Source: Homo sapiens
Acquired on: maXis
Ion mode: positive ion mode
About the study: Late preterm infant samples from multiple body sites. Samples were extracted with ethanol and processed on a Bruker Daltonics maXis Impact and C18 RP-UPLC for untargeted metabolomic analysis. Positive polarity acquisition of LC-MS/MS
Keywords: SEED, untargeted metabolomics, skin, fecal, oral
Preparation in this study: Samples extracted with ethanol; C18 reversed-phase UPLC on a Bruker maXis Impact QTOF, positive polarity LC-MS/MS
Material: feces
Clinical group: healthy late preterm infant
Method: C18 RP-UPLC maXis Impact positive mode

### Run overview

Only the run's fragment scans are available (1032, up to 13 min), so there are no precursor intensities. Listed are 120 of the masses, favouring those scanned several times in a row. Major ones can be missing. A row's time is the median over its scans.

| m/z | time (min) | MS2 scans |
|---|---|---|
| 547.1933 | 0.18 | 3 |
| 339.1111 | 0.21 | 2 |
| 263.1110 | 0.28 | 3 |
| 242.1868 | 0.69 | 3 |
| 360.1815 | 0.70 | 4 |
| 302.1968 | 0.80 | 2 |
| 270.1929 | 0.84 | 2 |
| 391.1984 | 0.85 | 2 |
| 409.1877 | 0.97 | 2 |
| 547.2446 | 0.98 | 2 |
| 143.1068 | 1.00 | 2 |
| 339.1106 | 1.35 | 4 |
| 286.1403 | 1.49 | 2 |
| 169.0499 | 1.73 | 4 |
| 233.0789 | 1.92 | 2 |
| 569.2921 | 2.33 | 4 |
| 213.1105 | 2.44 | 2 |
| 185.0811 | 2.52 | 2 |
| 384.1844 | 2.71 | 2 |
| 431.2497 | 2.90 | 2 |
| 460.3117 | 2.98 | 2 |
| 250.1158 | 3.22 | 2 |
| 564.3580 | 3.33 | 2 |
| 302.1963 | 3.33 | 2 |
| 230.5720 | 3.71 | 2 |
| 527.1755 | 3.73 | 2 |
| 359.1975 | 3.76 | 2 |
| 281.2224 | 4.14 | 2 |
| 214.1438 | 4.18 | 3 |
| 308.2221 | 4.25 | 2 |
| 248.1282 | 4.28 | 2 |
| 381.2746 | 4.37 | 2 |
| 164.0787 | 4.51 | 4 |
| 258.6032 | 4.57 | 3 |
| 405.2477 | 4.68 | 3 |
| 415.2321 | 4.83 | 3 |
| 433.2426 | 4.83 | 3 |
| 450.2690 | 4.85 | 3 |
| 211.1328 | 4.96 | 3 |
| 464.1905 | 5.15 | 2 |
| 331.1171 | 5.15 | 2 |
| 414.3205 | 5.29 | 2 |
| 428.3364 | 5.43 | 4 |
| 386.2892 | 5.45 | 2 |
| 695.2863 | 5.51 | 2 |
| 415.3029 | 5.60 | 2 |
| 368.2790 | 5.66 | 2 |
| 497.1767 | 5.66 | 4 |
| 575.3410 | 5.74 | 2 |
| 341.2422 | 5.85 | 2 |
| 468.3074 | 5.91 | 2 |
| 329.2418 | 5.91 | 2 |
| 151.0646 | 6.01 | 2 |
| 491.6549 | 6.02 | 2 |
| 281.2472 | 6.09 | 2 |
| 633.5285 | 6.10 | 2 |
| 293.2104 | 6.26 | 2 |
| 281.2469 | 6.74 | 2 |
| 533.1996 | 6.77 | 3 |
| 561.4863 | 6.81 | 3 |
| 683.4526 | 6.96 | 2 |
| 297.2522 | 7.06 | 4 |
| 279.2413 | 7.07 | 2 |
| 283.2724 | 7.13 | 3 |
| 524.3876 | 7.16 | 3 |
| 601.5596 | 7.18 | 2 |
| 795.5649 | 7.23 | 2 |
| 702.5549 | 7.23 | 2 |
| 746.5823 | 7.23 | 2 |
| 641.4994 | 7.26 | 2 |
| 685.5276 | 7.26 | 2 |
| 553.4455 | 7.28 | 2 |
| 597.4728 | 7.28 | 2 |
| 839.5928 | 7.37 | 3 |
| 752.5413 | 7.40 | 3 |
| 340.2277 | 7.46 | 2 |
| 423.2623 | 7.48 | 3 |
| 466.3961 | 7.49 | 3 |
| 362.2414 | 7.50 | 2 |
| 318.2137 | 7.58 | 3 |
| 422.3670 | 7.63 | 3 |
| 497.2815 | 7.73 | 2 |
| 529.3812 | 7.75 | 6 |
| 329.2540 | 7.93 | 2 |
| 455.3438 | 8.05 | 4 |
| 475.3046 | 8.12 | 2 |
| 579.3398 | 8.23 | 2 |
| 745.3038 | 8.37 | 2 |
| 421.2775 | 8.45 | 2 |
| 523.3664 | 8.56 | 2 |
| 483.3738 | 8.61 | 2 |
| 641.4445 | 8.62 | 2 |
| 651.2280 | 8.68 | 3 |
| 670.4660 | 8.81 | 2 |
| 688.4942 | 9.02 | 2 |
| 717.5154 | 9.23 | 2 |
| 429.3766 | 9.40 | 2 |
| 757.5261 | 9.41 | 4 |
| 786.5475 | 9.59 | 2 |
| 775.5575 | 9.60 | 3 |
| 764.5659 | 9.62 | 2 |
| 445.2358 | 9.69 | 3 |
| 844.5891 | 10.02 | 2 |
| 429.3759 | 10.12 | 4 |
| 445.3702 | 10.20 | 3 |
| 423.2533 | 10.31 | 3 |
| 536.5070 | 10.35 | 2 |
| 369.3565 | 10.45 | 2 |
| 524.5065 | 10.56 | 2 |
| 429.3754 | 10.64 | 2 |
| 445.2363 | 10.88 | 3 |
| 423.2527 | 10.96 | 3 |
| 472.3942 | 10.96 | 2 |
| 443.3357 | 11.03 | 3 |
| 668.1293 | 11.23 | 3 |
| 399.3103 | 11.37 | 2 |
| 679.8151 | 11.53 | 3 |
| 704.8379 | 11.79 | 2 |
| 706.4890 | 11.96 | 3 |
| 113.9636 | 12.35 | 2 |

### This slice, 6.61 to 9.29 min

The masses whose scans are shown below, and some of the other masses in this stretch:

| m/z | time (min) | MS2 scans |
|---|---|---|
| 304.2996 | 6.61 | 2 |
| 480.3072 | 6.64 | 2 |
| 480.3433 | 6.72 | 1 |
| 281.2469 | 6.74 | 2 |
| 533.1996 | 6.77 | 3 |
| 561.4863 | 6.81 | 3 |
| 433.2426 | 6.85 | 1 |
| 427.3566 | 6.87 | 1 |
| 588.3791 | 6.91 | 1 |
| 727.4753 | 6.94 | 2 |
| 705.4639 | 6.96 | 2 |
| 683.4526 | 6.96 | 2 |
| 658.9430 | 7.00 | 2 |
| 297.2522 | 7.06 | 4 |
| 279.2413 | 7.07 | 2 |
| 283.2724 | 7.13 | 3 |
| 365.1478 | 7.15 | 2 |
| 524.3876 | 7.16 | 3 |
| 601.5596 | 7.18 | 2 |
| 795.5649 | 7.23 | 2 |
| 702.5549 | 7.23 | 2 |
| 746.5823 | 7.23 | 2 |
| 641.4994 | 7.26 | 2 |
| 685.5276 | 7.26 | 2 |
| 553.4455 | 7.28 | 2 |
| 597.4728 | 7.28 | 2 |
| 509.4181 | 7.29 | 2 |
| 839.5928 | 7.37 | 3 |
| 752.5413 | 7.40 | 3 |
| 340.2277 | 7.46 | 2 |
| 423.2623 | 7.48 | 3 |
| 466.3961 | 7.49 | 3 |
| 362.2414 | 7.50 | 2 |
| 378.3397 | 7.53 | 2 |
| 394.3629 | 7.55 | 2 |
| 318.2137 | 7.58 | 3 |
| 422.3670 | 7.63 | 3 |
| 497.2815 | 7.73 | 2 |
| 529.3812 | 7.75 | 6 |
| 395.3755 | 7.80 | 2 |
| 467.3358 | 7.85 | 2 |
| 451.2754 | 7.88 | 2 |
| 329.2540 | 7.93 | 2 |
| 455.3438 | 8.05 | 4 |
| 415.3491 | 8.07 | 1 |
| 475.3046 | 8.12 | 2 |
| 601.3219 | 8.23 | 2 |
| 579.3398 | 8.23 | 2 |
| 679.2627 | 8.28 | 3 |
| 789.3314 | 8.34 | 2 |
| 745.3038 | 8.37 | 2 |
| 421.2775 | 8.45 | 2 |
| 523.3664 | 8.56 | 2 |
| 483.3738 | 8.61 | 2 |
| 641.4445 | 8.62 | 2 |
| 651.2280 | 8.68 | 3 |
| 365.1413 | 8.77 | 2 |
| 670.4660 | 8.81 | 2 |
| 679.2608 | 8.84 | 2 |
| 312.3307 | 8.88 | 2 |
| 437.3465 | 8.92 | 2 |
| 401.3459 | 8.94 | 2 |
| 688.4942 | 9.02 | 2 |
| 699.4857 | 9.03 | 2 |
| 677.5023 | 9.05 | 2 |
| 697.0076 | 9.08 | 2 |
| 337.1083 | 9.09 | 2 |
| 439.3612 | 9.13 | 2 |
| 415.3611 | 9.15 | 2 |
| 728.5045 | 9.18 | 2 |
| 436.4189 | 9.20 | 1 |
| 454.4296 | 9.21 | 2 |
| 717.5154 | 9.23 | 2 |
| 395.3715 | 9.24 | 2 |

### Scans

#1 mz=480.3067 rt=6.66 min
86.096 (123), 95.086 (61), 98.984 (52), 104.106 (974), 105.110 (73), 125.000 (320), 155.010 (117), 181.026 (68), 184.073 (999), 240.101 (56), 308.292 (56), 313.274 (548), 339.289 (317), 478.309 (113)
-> Peaks explained: 339.289 C21H39O3+, 313.274 C19H37O3+, 184.073 C5H15NO4P+, 125.000 C2H6O4P+, 104.106 C5H14NO+, 86.096 C5H12N+. Ion formula C23H47NO7P+; adduct and structure open.

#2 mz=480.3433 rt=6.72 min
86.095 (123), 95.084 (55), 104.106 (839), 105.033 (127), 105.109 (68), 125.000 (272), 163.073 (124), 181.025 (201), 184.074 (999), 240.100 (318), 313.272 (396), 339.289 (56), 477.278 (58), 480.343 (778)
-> Fragments: 313.272 C19H37O3+, 184.074 C5H15NO4P+, 125.000 C2H6O4P+, 104.106 C5H14NO+. C24H51NO6P+; most likely C24H50NO6P as [M+H]+. No structure assigned. Class: Glycerophospholipids.

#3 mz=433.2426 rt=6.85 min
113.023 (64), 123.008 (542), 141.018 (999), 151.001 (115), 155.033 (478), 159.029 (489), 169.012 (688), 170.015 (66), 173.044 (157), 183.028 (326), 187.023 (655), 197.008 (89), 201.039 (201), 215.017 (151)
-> C21H37O9+; most likely C21H36O9 as [M+H]+. No structure assigned.

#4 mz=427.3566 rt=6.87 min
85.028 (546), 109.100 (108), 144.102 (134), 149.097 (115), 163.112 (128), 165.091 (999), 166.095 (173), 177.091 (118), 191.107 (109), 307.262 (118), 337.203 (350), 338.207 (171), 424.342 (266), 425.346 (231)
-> Peaks explained: 307.262 C20H35O2+, 177.091 C11H13O2+, 165.091 C10H13O2+, 163.112 C11H15O+, 149.097 C10H13O+, 85.028 C4H5O2+. Tentative composition C29H47O2+.
Candidates for C29H46O2 [M+H]+, with the chance of each: CC(C)=CCCC(C)=CCCC(C)CCCC1(C)CCc2c(C)c(O)c(C)c(C)c2O1, p=9%; Cc1c(C)c2c(c(C)c1O)CCC(C)(CCCC(C)CC=CC(C)C=CCC(C)C)O2, p=3%; CC(C)=CCCC(C)CCCC(C)=CCCC1(C)CCc2c(C)c(O)c(C)c(C)c2O1 (in silico), p=3%; not listed, p=85%

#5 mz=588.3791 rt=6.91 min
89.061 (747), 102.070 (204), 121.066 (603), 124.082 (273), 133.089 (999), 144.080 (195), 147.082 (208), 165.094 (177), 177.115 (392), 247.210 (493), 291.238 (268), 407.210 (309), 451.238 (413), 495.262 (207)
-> Small ions: 89.061 C4H9O2+. No formula scored well. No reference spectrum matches.

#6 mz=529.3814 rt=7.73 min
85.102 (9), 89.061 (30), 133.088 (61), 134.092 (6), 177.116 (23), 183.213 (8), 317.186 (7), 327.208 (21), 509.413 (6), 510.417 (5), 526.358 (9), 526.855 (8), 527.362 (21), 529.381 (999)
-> Small ions: 89.061 C4H9O2+, 85.102 C6H13+. No formula scored well. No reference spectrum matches.

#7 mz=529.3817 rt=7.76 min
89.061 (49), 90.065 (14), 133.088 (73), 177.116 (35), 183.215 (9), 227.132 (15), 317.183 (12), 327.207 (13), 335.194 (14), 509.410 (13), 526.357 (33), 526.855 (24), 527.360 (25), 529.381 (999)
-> Small ions: 89.061 C4H9O2+. No formula scored well. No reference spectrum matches.

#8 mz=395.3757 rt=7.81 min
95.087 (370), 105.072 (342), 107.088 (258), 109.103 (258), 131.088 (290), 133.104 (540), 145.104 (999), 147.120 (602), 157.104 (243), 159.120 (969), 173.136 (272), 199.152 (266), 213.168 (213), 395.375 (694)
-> Small ions: 95.087 C7H11+. No formula scored well. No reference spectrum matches.

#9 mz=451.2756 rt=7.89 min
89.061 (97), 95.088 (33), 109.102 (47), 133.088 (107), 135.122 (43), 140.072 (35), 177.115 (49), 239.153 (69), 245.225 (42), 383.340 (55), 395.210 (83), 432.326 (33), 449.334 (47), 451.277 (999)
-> Small ions: 140.072 C7H10NO2+, 109.102 C8H13+. No formula scored well. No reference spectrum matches.

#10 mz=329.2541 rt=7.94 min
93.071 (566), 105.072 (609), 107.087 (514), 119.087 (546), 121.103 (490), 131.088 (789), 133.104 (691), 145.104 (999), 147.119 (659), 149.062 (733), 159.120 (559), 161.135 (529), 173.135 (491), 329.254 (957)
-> Small ions: 93.071 C7H9+. No formula scored well. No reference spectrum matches.

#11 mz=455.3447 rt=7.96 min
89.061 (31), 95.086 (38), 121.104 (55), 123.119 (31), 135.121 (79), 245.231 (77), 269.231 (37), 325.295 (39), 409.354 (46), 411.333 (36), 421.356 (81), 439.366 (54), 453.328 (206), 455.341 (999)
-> Precursor loses H2S to 421.356. Small ions: 95.086 C7H11+, 89.061 C4H9O2+. No formula scored well. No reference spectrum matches.

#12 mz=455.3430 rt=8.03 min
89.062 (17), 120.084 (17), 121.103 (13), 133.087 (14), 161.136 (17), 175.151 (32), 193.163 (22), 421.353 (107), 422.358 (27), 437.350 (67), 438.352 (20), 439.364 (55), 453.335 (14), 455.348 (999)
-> Precursor loses H2S to 421.353. No formula scored well. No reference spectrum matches.

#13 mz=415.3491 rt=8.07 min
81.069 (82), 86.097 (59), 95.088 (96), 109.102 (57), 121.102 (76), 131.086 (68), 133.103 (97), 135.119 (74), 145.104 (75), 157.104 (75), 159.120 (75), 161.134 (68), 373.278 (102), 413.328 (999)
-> Small ions: 131.086 C10H11+, 121.102 C9H13+, 109.102 C8H13+, 86.097 C5H12N+. No formula scored well. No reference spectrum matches.

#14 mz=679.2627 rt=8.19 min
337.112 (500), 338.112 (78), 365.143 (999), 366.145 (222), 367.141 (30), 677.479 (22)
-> Formula candidates: C33H43O15+ 0.22. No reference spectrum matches.

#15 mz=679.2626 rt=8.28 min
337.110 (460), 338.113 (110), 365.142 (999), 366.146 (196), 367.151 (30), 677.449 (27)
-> Formula candidates: C33H43O15+ 0.27. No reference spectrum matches.

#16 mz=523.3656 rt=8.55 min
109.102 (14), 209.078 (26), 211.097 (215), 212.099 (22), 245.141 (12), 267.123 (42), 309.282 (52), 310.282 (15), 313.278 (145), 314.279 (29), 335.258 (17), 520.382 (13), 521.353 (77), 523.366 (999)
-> Tentative composition C28H52NaO7+. A better scan would help confirm this.

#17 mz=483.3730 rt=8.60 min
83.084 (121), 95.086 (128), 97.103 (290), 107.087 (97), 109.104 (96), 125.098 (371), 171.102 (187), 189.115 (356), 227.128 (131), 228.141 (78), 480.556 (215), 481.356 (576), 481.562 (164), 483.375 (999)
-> Small ions: 125.098 C8H13O+, 97.103 C7H13+, 95.086 C7H11+, 83.084 C6H11+. No formula scored well. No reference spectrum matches.

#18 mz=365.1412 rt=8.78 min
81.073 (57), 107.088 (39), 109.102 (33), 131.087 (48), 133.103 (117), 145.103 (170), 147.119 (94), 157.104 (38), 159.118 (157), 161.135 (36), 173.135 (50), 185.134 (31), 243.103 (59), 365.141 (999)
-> Small ions: 131.087 C10H11+, 109.102 C8H13+. No formula scored well. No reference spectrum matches.

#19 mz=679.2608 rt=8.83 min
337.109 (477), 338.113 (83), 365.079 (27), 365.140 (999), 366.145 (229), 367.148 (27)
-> Formula candidates: C33H43O15+ 0.41. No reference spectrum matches.

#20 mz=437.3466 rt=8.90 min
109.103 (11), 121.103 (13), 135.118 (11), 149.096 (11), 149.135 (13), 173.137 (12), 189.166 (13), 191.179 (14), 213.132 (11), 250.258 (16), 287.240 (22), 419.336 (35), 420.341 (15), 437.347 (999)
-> Precursor loses H2O to 419.336. Small ions: 135.118 C10H15+. No formula scored well. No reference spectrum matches.

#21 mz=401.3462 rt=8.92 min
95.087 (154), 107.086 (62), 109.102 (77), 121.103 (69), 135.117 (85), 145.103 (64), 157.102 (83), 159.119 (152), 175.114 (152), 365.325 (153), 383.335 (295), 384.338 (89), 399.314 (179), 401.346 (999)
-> Precursor loses H2O to 383.335, 2 H2O to 365.325. Small ions: 135.117 C10H15+, 109.102 C8H13+, 107.086 C8H11+. No formula scored well. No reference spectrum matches.

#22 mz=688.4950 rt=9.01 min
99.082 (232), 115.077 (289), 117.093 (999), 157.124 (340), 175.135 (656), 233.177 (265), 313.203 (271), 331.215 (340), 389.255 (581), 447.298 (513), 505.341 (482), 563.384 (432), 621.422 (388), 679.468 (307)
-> Small ions: 157.124 C9H17O2+, 99.082 C6H11O+. No formula scored well. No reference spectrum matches.

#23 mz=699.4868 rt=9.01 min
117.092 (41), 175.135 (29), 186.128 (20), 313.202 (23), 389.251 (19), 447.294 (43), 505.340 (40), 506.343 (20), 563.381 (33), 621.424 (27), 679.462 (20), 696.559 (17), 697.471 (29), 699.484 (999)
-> Small ions: 117.092 C6H13O2+. No formula scored well. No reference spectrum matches.

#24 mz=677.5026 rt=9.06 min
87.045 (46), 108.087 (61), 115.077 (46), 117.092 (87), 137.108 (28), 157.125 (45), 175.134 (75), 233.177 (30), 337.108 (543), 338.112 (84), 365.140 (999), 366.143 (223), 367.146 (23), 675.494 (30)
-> Tentative composition C37H70N2NaO7+. A better scan would help confirm this.

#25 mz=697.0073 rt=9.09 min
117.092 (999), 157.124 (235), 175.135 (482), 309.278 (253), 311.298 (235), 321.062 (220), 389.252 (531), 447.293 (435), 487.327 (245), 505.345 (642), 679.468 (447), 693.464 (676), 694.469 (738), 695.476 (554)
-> Small ions: 157.124 C9H17O2+, 117.092 C6H13O2+. No formula scored well. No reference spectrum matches.

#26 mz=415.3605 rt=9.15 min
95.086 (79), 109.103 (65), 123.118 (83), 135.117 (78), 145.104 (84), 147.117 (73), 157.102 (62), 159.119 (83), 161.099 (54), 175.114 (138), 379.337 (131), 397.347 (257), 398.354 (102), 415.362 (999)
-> Precursor loses 2 H2O to 379.337. Small ions: 157.102 C12H13+, 147.117 C11H15+, 135.117 C10H15+, 123.118 C9H15+, 95.086 C7H11+. Formula candidates: C25H51O2S+ 0.11. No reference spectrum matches.

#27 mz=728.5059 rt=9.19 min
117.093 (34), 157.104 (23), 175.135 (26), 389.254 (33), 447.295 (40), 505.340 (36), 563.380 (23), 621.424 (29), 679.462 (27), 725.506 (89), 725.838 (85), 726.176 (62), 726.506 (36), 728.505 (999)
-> No formula scored well. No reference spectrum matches.

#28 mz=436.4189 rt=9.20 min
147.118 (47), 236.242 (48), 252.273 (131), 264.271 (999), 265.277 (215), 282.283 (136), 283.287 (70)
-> Tentative composition C28H54NO2+. A better scan would help confirm this.

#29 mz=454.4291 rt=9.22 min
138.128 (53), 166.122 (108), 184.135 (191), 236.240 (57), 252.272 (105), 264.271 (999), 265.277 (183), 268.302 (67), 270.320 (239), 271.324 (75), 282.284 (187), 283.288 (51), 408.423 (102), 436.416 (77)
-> Precursor loses CH2O2 to 408.423. Ion formula C28H56NO3+; adduct and structure open. A better scan would help confirm this.

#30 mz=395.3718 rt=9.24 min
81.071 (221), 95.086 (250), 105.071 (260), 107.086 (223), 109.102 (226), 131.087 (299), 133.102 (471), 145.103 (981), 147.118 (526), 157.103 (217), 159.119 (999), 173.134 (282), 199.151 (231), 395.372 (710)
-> Small ions: 131.087 C10H11+, 109.102 C8H13+, 107.086 C8H11+, 105.071 C8H9+, 95.086 C7H11+. No formula scored well. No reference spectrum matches.

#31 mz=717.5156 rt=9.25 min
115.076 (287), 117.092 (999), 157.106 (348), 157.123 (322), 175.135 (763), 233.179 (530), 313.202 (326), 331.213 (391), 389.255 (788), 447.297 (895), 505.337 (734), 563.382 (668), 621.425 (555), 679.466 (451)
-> Formula candidates: C40H69N4O7+ 0.09. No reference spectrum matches.

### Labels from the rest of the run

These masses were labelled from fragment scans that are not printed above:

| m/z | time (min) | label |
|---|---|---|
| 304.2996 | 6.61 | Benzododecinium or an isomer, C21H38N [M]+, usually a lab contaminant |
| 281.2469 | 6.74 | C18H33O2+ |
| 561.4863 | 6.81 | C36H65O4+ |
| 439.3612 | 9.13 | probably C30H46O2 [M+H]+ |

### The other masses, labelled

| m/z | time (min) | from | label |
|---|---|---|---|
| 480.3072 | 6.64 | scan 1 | C23H47NO7P+ |
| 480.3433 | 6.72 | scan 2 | probably C24H50NO6P [M+H]+ |
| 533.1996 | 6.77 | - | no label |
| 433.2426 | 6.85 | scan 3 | probably C21H36O9 [M+H]+ |
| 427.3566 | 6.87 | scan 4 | tentatively C29H47O2+ |
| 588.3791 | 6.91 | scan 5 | no label |
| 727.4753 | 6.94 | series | probably a PEG-type polymer or detergent, one of a series 44.026 Da apart in neutral mass |
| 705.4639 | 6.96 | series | probably a PEG-type polymer or detergent, one of a series 44.026 Da apart in neutral mass |
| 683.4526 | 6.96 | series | probably a PEG-type polymer or detergent, one of a series 44.026 Da apart in neutral mass |
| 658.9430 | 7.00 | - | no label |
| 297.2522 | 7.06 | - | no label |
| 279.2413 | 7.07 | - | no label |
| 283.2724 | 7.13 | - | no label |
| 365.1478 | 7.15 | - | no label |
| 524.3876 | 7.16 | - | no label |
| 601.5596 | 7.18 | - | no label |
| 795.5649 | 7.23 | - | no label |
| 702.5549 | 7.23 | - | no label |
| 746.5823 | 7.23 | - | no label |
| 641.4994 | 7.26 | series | probably a PEG-type polymer or detergent, one of a series 44.026 Da apart in neutral mass |
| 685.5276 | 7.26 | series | probably a PEG-type polymer or detergent, one of a series 44.026 Da apart in neutral mass |
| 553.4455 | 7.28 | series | probably a PEG-type polymer or detergent, one of a series 44.026 Da apart in neutral mass |
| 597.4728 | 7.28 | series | probably a PEG-type polymer or detergent, one of a series 44.026 Da apart in neutral mass |
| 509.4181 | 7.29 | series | probably a PEG-type polymer or detergent, one of a series 44.026 Da apart in neutral mass |
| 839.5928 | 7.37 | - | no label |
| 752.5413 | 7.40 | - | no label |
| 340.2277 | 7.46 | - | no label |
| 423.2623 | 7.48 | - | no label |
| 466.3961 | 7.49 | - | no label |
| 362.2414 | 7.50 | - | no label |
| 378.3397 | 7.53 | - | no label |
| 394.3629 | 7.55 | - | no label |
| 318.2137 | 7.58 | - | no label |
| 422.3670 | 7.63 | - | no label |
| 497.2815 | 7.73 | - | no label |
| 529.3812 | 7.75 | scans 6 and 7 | no label |
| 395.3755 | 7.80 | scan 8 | no label |
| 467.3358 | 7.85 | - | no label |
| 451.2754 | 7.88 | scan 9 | no label |
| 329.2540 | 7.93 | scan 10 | no label |
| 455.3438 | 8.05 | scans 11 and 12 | no label |
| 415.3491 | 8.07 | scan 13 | no label |
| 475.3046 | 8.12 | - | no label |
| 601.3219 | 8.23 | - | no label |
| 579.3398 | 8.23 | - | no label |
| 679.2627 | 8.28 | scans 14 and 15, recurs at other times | no label (perhaps background, or a peak's tail) |
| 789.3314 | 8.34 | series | probably a PEG-type polymer or detergent, one of a series 44.026 Da apart in neutral mass |
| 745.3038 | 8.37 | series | probably a PEG-type polymer or detergent, one of a series 44.026 Da apart in neutral mass |
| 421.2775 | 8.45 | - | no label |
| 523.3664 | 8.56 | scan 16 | tentatively C28H52NaO7+ |
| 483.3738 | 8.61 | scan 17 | no label |
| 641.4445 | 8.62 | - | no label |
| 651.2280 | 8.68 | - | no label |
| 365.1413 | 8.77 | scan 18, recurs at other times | no label (perhaps background, or a peak's tail) |
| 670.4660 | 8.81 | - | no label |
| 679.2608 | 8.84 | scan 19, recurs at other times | no label (perhaps background, or a peak's tail) |
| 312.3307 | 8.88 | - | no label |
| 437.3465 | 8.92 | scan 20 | no label |
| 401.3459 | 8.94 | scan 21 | no label |
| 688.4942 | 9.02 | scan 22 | no label |
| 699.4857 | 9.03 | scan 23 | no label |
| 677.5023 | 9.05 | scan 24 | tentatively C37H70N2NaO7+ |
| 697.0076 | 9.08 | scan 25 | no label |
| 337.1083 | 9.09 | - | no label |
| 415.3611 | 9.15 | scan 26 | no label |
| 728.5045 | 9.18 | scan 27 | no label |
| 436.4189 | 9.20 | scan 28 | tentatively C28H54NO2+ |
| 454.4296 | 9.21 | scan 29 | probably C28H56NO3+ |
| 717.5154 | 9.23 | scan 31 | no label |
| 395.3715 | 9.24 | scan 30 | no label |